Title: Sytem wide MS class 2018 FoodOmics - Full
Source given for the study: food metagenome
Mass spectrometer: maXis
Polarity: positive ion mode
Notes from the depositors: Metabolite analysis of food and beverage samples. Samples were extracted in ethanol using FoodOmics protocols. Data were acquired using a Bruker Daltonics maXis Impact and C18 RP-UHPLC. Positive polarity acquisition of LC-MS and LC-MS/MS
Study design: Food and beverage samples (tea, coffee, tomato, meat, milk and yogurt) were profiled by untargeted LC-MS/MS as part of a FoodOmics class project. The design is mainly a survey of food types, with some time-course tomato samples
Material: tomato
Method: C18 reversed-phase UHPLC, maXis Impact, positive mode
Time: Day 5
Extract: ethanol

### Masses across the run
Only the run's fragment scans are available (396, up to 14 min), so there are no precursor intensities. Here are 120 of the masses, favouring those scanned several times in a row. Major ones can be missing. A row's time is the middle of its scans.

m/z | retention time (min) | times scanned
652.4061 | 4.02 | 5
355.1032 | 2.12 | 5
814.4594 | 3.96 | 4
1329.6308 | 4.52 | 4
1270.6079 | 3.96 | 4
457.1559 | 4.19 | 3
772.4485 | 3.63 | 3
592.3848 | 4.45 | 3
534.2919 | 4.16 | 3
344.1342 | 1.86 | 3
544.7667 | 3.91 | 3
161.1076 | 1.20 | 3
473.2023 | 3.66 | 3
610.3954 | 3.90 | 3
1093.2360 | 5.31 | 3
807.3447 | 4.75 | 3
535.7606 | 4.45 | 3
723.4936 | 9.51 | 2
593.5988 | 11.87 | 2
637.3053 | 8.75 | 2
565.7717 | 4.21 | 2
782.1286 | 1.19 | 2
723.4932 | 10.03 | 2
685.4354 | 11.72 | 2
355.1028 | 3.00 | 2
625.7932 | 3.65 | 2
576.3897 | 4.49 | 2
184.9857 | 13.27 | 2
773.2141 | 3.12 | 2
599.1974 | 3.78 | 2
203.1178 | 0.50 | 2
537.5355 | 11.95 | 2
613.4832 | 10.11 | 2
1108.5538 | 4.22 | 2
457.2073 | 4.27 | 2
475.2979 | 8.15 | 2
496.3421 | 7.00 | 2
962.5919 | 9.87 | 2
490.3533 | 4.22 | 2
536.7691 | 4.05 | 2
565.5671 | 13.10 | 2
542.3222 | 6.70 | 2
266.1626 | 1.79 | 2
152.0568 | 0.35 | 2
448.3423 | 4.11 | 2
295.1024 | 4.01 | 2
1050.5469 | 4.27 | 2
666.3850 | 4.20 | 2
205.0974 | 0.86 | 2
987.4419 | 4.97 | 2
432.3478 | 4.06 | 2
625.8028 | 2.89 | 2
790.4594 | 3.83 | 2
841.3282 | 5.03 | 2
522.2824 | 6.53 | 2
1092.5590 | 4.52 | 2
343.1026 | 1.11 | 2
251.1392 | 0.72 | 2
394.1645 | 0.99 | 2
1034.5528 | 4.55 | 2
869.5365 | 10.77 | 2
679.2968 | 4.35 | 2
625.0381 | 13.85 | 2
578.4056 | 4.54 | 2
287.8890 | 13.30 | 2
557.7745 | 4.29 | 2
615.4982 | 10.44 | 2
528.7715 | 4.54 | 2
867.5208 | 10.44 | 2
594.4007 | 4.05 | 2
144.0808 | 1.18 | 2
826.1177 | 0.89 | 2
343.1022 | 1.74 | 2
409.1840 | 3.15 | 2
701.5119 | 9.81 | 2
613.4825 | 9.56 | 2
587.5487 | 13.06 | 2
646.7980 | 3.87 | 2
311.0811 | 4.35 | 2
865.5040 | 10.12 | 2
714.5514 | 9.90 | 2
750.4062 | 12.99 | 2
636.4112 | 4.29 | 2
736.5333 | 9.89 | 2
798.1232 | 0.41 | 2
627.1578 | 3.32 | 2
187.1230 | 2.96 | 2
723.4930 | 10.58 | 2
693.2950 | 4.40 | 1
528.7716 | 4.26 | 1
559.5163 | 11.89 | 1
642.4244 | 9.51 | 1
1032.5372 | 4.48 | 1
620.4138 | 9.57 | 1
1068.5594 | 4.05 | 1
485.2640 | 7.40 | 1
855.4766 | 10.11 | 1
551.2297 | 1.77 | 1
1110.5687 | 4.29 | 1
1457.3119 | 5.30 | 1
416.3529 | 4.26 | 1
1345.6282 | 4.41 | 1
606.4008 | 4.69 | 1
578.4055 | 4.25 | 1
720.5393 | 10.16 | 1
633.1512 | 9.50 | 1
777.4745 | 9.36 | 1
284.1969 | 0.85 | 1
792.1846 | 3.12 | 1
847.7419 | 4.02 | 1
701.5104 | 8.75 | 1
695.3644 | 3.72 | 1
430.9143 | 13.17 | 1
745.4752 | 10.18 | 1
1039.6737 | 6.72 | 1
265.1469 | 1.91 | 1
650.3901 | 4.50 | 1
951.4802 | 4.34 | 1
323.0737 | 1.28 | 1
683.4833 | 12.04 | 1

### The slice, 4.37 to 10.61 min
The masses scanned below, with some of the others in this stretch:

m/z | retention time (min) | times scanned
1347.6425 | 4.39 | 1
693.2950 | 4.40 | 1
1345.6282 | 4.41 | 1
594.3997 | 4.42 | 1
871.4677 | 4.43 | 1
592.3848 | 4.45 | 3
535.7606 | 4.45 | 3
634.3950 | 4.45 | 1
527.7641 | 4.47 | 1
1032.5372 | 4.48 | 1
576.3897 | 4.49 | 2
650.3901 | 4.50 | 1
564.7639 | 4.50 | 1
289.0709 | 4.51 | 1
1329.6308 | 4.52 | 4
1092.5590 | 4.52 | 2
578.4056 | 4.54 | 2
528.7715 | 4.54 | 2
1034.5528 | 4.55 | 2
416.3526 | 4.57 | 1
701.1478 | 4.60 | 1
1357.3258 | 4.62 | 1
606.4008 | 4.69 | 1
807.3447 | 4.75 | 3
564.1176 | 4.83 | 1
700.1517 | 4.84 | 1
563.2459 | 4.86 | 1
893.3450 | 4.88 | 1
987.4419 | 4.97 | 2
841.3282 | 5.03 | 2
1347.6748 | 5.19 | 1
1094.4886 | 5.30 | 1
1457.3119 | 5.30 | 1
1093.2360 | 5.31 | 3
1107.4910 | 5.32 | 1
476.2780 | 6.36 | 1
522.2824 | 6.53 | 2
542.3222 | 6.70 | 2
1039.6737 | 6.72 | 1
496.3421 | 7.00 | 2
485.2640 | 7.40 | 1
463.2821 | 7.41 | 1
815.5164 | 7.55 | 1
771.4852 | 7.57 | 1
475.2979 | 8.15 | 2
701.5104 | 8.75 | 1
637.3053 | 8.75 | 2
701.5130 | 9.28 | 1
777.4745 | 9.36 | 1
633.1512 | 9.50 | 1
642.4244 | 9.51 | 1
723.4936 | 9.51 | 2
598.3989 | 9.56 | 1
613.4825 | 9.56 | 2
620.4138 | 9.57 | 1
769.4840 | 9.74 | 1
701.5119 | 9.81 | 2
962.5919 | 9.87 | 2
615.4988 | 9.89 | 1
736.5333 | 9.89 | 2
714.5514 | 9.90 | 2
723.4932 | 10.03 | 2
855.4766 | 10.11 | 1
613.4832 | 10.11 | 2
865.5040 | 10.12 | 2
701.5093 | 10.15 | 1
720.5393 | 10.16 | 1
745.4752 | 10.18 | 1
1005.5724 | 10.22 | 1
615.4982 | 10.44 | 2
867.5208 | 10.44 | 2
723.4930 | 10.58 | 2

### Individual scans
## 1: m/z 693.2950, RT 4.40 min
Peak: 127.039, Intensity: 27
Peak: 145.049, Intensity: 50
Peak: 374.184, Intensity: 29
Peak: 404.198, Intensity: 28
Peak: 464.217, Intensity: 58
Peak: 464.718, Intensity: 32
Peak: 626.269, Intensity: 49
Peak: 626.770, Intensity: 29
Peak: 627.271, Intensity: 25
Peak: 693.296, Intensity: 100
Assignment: Small ions: 127.039 C6H7O3+.

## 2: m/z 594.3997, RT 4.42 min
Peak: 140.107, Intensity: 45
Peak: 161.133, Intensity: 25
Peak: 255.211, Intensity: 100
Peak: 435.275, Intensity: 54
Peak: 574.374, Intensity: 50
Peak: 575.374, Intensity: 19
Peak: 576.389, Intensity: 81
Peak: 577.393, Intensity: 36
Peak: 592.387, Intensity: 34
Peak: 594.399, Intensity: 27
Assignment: Fragments: 576.389 C33H54NO7+, 435.275 C25H39O6+, 255.211 C19H27+, 161.133 C12H17+, 140.107 C8H14NO+. Best ion formula, uncertain: C33H56NO8+.

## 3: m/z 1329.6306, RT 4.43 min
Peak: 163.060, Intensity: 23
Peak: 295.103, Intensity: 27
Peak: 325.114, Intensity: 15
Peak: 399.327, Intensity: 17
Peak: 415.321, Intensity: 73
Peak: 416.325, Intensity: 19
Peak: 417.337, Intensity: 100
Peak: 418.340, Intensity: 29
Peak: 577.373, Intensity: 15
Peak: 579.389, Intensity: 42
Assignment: Best ion formula, uncertain: C61H101O31+.

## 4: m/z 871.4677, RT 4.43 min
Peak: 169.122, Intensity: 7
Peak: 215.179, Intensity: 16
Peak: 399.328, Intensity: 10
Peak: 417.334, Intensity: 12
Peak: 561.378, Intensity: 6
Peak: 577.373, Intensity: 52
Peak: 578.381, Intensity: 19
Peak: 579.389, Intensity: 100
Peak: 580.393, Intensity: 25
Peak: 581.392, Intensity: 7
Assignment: Fragments: 579.389 C33H55O8+, 577.373 C33H53O8+, 215.179 C16H23+, 169.122 C10H17O2+. Best ion formula, uncertain: C44H71O17+.

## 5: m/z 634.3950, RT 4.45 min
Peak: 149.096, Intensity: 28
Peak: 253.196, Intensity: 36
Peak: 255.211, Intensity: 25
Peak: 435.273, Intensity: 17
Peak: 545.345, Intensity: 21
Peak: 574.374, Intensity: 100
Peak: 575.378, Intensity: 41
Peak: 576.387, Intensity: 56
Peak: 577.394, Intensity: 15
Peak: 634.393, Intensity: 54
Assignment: Neutral losses: C2H4O2 to 574.374. Peaks explained: 574.374 C33H52NO7+, 253.196 C19H25+, 149.096 C10H13O+. Best ion formula, uncertain: C35H56NO9+.

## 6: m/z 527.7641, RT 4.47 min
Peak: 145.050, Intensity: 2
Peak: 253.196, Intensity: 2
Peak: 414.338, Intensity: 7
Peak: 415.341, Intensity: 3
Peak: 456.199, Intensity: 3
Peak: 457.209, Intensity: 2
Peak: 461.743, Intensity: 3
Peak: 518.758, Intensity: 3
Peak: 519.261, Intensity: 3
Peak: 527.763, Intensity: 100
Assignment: Small ions: 145.050 C6H9O4+.

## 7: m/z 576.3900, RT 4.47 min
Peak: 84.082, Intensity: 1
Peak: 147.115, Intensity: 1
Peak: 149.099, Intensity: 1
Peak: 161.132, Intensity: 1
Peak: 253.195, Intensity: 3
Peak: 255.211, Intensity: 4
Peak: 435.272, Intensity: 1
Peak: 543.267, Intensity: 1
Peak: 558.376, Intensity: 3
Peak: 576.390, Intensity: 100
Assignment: The ion is C33H54NO7+. A better scan would help confirm this.

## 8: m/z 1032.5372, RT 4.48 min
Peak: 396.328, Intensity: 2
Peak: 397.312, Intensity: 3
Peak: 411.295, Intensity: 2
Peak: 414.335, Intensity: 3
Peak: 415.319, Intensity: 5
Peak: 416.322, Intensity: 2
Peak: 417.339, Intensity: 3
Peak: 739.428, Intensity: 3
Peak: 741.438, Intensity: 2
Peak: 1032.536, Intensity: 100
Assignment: Peaks explained: 739.428 C39H63O13+, 411.295 C20H43O8+. Best ion formula, uncertain: C50H82NO21+.

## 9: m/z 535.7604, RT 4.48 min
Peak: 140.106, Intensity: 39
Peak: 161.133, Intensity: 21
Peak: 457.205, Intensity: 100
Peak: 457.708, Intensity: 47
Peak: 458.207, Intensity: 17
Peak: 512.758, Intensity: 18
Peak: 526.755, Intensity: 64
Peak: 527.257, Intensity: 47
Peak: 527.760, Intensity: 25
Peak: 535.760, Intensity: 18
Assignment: Small ions: 161.133 C12H17+.

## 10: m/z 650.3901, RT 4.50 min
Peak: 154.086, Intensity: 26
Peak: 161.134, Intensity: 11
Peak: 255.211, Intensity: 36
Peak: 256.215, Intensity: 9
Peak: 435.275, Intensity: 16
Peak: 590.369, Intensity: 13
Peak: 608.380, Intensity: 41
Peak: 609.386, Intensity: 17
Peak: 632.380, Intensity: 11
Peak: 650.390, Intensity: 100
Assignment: Neutral losses: H2O to 632.380, C2H2O to 608.380, C2H4O2 to 590.369. Best ion formula, uncertain: C35H56NO10+.

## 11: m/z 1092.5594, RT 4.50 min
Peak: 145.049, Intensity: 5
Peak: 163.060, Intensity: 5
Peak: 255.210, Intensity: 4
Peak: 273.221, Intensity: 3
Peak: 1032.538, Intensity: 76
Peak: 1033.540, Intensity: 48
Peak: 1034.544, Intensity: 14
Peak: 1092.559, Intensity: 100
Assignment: Neutral losses: C2H4O2 to 1032.538. Assigned ions: 1032.538 C50H82NO21+, 255.210 C19H27+, 163.060 C6H11O5+, 145.049 C6H9O4+. Best ion formula, uncertain: C52H86NO23+.
Structure candidates for C52H85NO23 [M+H]+, most likely first:
- CC(=O)OC1CC(C)CNC12OC1CC3C4CCC5CC(OC6OC(CO)C(OC7OC(CO)C(O)C(OC8OCC(O)C(O)C8O)C7OC7OC(CO)C(O)C(O)C7O)C(O)C6O)CCC5(C)C4CCC3(C)C1C2C 0.40
- not listed 0.60

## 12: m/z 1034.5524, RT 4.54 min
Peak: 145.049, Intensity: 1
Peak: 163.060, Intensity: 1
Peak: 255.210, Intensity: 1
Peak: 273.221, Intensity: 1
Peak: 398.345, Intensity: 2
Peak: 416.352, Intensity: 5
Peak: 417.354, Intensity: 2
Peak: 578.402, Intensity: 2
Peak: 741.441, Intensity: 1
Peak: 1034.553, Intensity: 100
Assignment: Fragment formulas: 416.352 C27H46NO2+, 145.049 C6H9O4+. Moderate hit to Tomatine, CC1CCC2(NC1)OC1CC3C4CCC5CC(OC6OC(CO)C(OC7OC(CO)C(O)C(OC8OCC(O)C(O)C8O)C7OC7OC(CO)C(O)C(O)C7O)C(O)C6O)CCC5(C)C4CCC3(C)C1C2C; C50H83NO21 as [M+H]+. The formula is firmer than the structure. Belongs to Lipids and lipid-like molecules / Steroids and steroid derivatives.

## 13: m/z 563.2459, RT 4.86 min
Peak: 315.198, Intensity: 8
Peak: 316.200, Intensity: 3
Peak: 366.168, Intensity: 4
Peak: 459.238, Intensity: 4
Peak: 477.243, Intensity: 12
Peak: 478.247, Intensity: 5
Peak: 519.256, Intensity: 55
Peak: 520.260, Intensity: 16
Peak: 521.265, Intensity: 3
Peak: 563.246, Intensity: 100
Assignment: Fragment formulas: 519.256 C26H40NaO9+, 459.238 C26H35O7+. Ion C27H40NaO11+, likely [M+Na]+ of C27H40O11; structure open.

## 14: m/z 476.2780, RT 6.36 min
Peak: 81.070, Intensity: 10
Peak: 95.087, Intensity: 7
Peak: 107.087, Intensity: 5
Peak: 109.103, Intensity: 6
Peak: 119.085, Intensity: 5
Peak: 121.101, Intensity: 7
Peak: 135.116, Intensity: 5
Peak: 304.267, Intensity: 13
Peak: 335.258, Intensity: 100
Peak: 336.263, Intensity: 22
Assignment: Assigned product ions: 335.258 C21H35O3+, 135.116 C10H15+, 121.101 C9H13+, 119.085 C9H11+, 81.070 C6H9+. lysophosphatidylethanolamine; LPE 18:3; C23H42NO7P; [M+H]+. Double-bond position and branching are not determined.

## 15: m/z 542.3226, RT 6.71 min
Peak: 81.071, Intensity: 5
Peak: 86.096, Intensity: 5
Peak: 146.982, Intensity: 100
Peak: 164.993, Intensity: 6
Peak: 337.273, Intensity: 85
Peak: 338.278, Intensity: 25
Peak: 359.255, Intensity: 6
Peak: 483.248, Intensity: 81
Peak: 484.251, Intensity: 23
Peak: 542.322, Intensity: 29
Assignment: Neutral losses: C3H9N to 483.248. Fragment formulas: 483.248 C23H41NaO7P+, 337.273 C21H37O3+, 146.982 C2H5NaO4P+. Ion C26H50NNaO7P+, likely [M+Na]+ of C26H50NO7P; structure open. Class: Glycerophospholipids.

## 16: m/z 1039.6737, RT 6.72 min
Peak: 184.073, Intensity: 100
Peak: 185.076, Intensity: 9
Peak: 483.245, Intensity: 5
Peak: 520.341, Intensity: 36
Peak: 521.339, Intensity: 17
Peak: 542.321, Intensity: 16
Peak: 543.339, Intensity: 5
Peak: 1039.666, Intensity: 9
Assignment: Comes out with scan 15, and together they fit one molecule, C26H50NO7P, as [M+Na]+ there and [2M+H]+ here. The ion is then C52H101N2O14P2+.

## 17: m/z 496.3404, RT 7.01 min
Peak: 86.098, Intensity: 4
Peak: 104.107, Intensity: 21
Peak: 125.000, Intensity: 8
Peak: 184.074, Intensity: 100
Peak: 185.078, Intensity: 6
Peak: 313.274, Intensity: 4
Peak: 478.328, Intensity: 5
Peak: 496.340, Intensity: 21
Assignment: Peaks explained: 184.074 C5H15NO4P+, 104.107 C5H14NO+. Level 3: LPC 16:0 | C24H50NO7P | [M+H]+.

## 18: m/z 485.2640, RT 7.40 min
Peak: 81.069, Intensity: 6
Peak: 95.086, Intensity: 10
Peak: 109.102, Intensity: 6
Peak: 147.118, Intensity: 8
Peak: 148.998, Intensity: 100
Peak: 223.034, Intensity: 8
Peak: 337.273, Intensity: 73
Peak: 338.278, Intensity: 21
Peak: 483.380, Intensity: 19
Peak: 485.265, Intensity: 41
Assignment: Fragments: 337.273 C21H37O3+, 223.034 C5H13NaO6P+, 148.998 C2H7NaO4P+, 95.086 C7H11+. Tentatively CCCCCC=CCC=CCCCCCCCC(=O)OCC(O)COP(=O)(O)OCC or a related isomer (C23H43O7P, [M+Na]+). Class: Glycerophospholipids.
Structure candidates for C23H43O7P [M+Na]+, most likely first:
- CCCCCC=CCC=CCCCCCCCC(=O)OCC(O)COP(=O)(O)OCC 0.35
- CCCCCC=CCC=CCCCCCCCC(=O)OCC(O)COP(=O)(OC)OC (in silico) 0.07
- not listed 0.58

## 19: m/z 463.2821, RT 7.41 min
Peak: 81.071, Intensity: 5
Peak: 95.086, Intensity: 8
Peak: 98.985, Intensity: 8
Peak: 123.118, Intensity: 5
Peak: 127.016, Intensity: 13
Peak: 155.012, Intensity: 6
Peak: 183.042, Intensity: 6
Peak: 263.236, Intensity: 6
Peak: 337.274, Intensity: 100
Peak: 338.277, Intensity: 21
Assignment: Elutes with scan 18, and the two masses fit one molecule, C23H43O7P, as [M+Na]+ there and [M+H]+ here. Assigned ions: 337.274 C21H37O3+, 263.236 C18H31O+, 183.042 C5H12O5P+, 127.016 C2H8O4P+, 95.086 C7H11+. Tentatively CCCCCC=CCC=CCCCCCCCC(=O)OCC(O)COP(=O)(O)OCC or a related isomer (C23H43O7P, [M+H]+). Class: Glycerophospholipids.
Structure candidates for C23H43O7P [M+H]+, most likely first:
- CCCCCC=CCC=CCCCCCCCC(=O)OCC(O)COP(=O)(O)OCC 0.41
- CCCCCC=CCC=CCCCCCCCC(=O)OC(CO)COP(=O)(O)OCC (in silico) 0.05
- not listed 0.54

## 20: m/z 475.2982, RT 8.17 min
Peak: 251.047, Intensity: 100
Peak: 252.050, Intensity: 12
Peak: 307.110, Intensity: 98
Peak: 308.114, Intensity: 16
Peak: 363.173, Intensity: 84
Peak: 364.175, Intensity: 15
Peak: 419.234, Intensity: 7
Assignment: Fragment formulas: 363.173 C20H28O4P+, 307.110 C16H20O4P+, 251.047 C12H12O4P+. Ion C28H44O4P+, likely [M+H]+ of C28H43O4P; structure open. Class: Organic phosphoric acids and derivatives.

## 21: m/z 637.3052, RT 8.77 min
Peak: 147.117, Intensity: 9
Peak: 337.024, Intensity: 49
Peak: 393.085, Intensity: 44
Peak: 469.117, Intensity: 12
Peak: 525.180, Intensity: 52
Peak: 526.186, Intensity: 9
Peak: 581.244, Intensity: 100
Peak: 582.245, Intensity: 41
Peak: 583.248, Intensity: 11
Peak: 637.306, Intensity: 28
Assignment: Peaks explained: 581.244 C29H43O8P2+, 525.180 C25H35O8P2+. Best ion formula, uncertain: C33H51O8P2+.
Structure candidates for C33H50O8P2 [M+H]+, most likely first:
- CC(C)(C)c1ccc(OP2(=O)OCC3(CO2)COP(=O)(Oc2ccc(C(C)(C)C)cc2C(C)(C)C)OC3)c(C(C)(C)C)c1 0.47
- not listed 0.53

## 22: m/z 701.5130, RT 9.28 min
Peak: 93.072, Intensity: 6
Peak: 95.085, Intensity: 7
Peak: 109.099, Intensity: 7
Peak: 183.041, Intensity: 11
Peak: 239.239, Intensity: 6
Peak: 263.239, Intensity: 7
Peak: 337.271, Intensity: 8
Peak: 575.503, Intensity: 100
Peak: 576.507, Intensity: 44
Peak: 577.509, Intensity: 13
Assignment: Peaks explained: 575.503 C37H67O4+, 183.041 C5H12O5P+, 95.085 C7H11+. Tentatively 1-palmitoyl-2-linoleoyl-glycero-3-phosphoethanol, CCCCCC=CCC=CCCCCCCCC(=O)OC(COC(=O)CCCCCCCCCCCCCCC)COP(=O)(O)OCC or a related isomer (C39H73O8P, [M+H]+). Class: Glycerophospholipids.

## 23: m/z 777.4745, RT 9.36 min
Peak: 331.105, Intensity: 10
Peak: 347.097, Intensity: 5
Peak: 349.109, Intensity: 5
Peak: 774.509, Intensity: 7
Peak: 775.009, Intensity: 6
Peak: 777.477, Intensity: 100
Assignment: Best ion formula, uncertain: C41H70NaO12+. A better scan would help confirm this.

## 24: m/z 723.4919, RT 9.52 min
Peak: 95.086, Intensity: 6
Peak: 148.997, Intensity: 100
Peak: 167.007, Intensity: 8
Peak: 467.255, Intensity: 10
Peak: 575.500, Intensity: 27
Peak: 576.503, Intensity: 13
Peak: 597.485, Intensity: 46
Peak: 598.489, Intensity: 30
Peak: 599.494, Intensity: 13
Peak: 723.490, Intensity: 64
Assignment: Fragment formulas: 575.500 C35H68NaO4+, 467.255 C23H41NaO6P+, 167.007 C2H9NaO5P+, 148.997 C2H7NaO4P+. Tentatively CCCCCC=CCC=CCCCCCCCC(=O)OCC(COP(=O)(O)OCC)OC(=O)CCCCCCCCCCCCCCC or a related isomer (C39H73O8P, [M+Na]+). Class: Glycerophospholipids.

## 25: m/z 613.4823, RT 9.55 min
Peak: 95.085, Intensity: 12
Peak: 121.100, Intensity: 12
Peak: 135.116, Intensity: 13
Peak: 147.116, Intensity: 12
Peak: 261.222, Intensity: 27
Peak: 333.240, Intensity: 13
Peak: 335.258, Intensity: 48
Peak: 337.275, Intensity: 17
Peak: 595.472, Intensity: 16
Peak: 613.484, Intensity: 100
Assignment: Ion C39H65O5+, likely [M+H]+ of C39H64O5; structure open. Class: Glycerolipids.

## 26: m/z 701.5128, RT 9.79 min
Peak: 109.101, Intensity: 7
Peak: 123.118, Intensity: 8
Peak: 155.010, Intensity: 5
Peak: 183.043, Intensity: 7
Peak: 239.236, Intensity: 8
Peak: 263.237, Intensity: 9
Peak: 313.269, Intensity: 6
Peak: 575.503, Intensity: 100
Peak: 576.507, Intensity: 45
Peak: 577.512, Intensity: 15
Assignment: Tentatively 1-palmitoyl-2-linoleoyl-glycero-3-phosphoethanol, CCCCCC=CCC=CCCCCCCCC(=O)OC(COC(=O)CCCCCCCCCCCCCCC)COP(=O)(O)OCC or a related isomer (C39H73O8P, [M+H]+). Class: Glycerophospholipids.

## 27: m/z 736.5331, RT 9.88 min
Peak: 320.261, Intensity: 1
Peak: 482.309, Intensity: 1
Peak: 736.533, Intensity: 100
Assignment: Tentatively the lipid HexCer 34:2;O3 (C40H75NO9, [M+Na]+). Another ion of the same compound would help confirm this.

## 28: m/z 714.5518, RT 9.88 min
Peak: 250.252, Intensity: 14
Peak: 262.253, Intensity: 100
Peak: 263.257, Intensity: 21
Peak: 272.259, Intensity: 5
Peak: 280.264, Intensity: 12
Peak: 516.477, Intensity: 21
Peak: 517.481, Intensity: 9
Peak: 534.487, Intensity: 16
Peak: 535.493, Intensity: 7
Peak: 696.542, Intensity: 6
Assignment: Appears at about the same time as scan 27, and together they fit one molecule, C40H75NO9, as [M+Na]+ there and [M+H]+ here. Neutral losses: C6H12O6 to 534.487. Assigned product ions: 534.487 C34H64NO3+, 516.477 C34H62NO2+, 262.253 C18H32N+, 250.252 C17H32N+. Tentatively the lipid HexCer 34:2;O3 (C40H75NO9, [M+H]+).

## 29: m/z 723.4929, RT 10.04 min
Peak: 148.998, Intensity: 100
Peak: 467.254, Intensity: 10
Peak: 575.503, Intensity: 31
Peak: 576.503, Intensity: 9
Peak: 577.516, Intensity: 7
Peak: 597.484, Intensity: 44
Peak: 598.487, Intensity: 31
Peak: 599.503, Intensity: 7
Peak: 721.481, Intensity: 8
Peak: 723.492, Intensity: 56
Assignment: Peaks explained: 577.516 C35H70NaO4+, 467.254 C23H41NaO6P+, 148.998 C2H7NaO4P+. Tentatively CCCCCC=CCC=CCCCCCCCC(=O)OCC(COP(=O)(O)OCC)OC(=O)CCCCCCCCCCCCCCC or a related isomer (C39H73O8P, [M+Na]+). Class: Glycerophospholipids.

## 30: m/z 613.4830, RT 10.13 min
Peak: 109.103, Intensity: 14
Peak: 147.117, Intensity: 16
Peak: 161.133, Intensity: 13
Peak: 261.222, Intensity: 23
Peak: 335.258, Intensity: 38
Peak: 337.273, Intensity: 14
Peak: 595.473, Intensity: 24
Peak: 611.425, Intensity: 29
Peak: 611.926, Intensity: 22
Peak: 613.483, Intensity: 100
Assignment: Peaks explained: 595.473 C39H63O4+, 335.258 C21H35O3+, 261.222 C18H29O+, 147.117 C11H15+. Ion C39H65O5+, likely [M+H]+ of C39H64O5; structure open. Class: Glycerolipids.

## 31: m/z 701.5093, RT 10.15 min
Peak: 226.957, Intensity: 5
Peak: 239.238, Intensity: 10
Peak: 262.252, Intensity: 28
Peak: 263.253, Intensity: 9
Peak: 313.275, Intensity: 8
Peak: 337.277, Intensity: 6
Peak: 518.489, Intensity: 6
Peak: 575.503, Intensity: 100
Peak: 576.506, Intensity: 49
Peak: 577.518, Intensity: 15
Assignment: Fragments: 577.518 C37H69O4+, 575.503 C37H67O4+. Tentatively 1-palmitoyl-2-linoleoyl-glycero-3-phosphoethanol, CCCCCC=CCC=CCCCCCCCC(=O)OC(COC(=O)CCCCCCCCCCCCCCC)COP(=O)(O)OCC or a related isomer (C39H73O8P, [M+H]+). Class: Glycerophospholipids.

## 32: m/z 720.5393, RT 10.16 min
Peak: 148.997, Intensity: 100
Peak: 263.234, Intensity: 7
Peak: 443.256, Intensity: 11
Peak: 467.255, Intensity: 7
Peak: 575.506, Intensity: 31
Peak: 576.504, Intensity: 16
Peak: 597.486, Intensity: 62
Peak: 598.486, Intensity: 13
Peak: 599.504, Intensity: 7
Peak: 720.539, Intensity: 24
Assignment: The ion is C40H75NNaO8+. Another ion of the same compound would help confirm this.

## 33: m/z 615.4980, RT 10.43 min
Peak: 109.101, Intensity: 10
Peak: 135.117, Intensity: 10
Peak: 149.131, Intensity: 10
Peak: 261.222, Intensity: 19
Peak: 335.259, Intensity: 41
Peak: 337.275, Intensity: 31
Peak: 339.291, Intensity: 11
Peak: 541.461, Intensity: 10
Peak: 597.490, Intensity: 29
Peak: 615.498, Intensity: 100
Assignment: Fragments: 337.275 C21H37O3+, 335.259 C21H35O3+, 261.222 C18H29O+, 135.117 C10H15+. Best ion formula, uncertain: C39H67O5+.

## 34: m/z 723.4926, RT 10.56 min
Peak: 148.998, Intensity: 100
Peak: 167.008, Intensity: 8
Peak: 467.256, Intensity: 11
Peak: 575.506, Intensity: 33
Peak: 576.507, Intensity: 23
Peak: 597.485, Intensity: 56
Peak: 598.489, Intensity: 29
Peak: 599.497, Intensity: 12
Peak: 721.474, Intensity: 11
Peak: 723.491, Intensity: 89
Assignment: Peaks explained: 167.008 C2H9NaO5P+, 148.998 C2H7NaO4P+. Tentatively CCCCCC=CCC=CCCCCCCCC(=O)OCC(COP(=O)(O)OCC)OC(=O)CCCCCCCCCCCCCCC or a related isomer (C39H73O8P, [M+Na]+). Class: Glycerophospholipids.

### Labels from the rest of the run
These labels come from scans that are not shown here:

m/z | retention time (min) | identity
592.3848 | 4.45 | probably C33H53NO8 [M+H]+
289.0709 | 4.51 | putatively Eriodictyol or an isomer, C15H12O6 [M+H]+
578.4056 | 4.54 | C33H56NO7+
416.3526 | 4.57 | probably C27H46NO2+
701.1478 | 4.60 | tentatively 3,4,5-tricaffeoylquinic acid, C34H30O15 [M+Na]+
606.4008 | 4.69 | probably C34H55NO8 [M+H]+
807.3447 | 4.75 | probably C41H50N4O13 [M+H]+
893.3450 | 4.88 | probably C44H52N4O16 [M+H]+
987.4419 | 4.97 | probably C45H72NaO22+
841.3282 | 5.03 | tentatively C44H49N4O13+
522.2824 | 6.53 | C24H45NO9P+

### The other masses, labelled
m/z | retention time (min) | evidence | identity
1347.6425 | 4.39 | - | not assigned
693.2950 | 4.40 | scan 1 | not assigned
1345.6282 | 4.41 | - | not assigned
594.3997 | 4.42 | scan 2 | tentatively C33H56NO8+
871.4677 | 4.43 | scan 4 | tentatively C44H71O17+
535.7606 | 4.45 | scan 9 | not assigned
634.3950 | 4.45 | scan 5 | tentatively C35H56NO9+
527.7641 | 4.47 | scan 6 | not assigned
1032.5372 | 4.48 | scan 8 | tentatively C50H82NO21+
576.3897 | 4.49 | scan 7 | probably C33H54NO7+
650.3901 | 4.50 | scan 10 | tentatively C35H56NO10+
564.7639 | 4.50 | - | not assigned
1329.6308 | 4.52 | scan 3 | tentatively C61H101O31+
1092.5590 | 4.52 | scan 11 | tentatively C52H86NO23+
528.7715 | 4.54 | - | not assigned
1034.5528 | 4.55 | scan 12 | tentatively Tomatine or an isomer, C50H83NO21 [M+H]+
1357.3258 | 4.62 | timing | probably [2M+H]+ of the molecule that gives 701.1478 (tentatively 3,4,5-tricaffeoylquinic acid)
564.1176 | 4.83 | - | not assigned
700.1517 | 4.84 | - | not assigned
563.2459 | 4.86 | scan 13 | probably C27H40O11 [M+Na]+
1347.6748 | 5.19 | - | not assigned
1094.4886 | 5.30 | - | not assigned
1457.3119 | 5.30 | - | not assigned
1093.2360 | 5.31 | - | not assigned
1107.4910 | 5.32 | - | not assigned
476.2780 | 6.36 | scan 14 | LPE 18:3, C23H42NO7P [M+H]+
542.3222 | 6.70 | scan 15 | probably C26H50NO7P [M+Na]+
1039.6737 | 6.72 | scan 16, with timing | probably [2M+H]+ of the molecule that gives 542.3222 (C26H50NO7P)
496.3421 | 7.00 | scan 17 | LPC 16:0, C24H50NO7P [M+H]+
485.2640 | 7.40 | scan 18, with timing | probably [M+Na]+ of the molecule that gives 463.2821 (tentatively CCCCCC=CCC=CCCCCCCCC(=O)OCC(O)COP(=O)(O)OCC or an isomer)
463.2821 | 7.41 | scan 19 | tentatively CCCCCC=CCC=CCCCCCCCC(=O)OCC(O)COP(=O)(O)OCC or an isomer, C23H43O7P [M+H]+
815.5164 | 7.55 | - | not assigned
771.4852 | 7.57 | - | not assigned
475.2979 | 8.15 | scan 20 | probably C28H43O4P [M+H]+
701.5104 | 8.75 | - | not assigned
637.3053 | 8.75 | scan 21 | tentatively C33H51O8P2+
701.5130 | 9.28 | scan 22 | tentatively 1-palmitoyl-2-linoleoyl-glycero-3-phosphoethanol or an isomer, C39H73O8P [M+H]+
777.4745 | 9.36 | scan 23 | tentatively C41H70NaO12+
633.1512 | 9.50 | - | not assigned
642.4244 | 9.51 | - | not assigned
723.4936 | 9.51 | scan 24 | tentatively CCCCCC=CCC=CCCCCCCCC(=O)OCC(COP(=O)(O)OCC)OC(=O)CCCCCCCCCCCCCCC or an isomer, C39H73O8P [M+Na]+
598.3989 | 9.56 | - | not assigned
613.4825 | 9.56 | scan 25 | probably C39H64O5 [M+H]+
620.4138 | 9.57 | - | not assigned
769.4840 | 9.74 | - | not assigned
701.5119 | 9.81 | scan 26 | tentatively 1-palmitoyl-2-linoleoyl-glycero-3-phosphoethanol or an isomer, C39H73O8P [M+H]+
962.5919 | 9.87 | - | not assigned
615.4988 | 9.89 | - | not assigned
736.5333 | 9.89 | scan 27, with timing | probably [M+Na]+ of the molecule that gives 714.5514 (tentatively HexCer 34:2;O3)
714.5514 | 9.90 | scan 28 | tentatively HexCer 34:2;O3, C40H75NO9 [M+H]+
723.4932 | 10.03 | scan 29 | tentatively CCCCCC=CCC=CCCCCCCCC(=O)OCC(COP(=O)(O)OCC)OC(=O)CCCCCCCCCCCCCCC or an isomer, C39H73O8P [M+Na]+
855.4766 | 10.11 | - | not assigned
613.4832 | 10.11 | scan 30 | probably C39H64O5 [M+H]+
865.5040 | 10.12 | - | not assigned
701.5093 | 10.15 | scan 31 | tentatively 1-palmitoyl-2-linoleoyl-glycero-3-phosphoethanol or an isomer, C39H73O8P [M+H]+
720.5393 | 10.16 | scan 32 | probably C40H75NNaO8+
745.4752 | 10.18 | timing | probably [M+2Na-H]+ of the molecule that gives 701.5093 (C39H73O8P)
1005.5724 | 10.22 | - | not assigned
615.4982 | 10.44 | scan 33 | tentatively C39H67O5+
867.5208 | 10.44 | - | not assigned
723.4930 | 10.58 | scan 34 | tentatively CCCCCC=CCC=CCCCCCCCC(=O)OCC(COP(=O)(O)OCC)OC(=O)CCCCCCCCCCCCCCC or an isomer, C39H73O8P [M+Na]+

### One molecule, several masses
- At 4.60 min, 2 masses probably come from one molecule, tentatively 3,4,5-tricaffeoylquinic acid (C34H30O15): 701.1478 [M+Na]+ and 1357.3258 [2M+H]+.
- At 6.70 min, 2 masses probably come from one molecule, C26H50NO7P: 542.3222 [M+Na]+ and 1039.6737 [2M+H]+.
- At 7.41 min, 2 masses probably come from one molecule, tentatively CCCCCC=CCC=CCCCCCCCC(=O)OCC(O)COP(=O)(O)OCC or an isomer (C23H43O7P): 463.2821 [M+H]+ and 485.2640 [M+Na]+.
- At 9.90 min, 2 masses probably come from one molecule, tentatively HexCer 34:2;O3 (C40H75NO9): 714.5514 [M+H]+ and 736.5333 [M+Na]+.
- At 10.15 min, 2 masses probably come from one molecule, tentatively 1-palmitoyl-2-linoleoyl-glycero-3-phosphoethanol or an isomer (C39H73O8P): 701.5093 [M+H]+ and 745.4752 [M+2Na-H]+.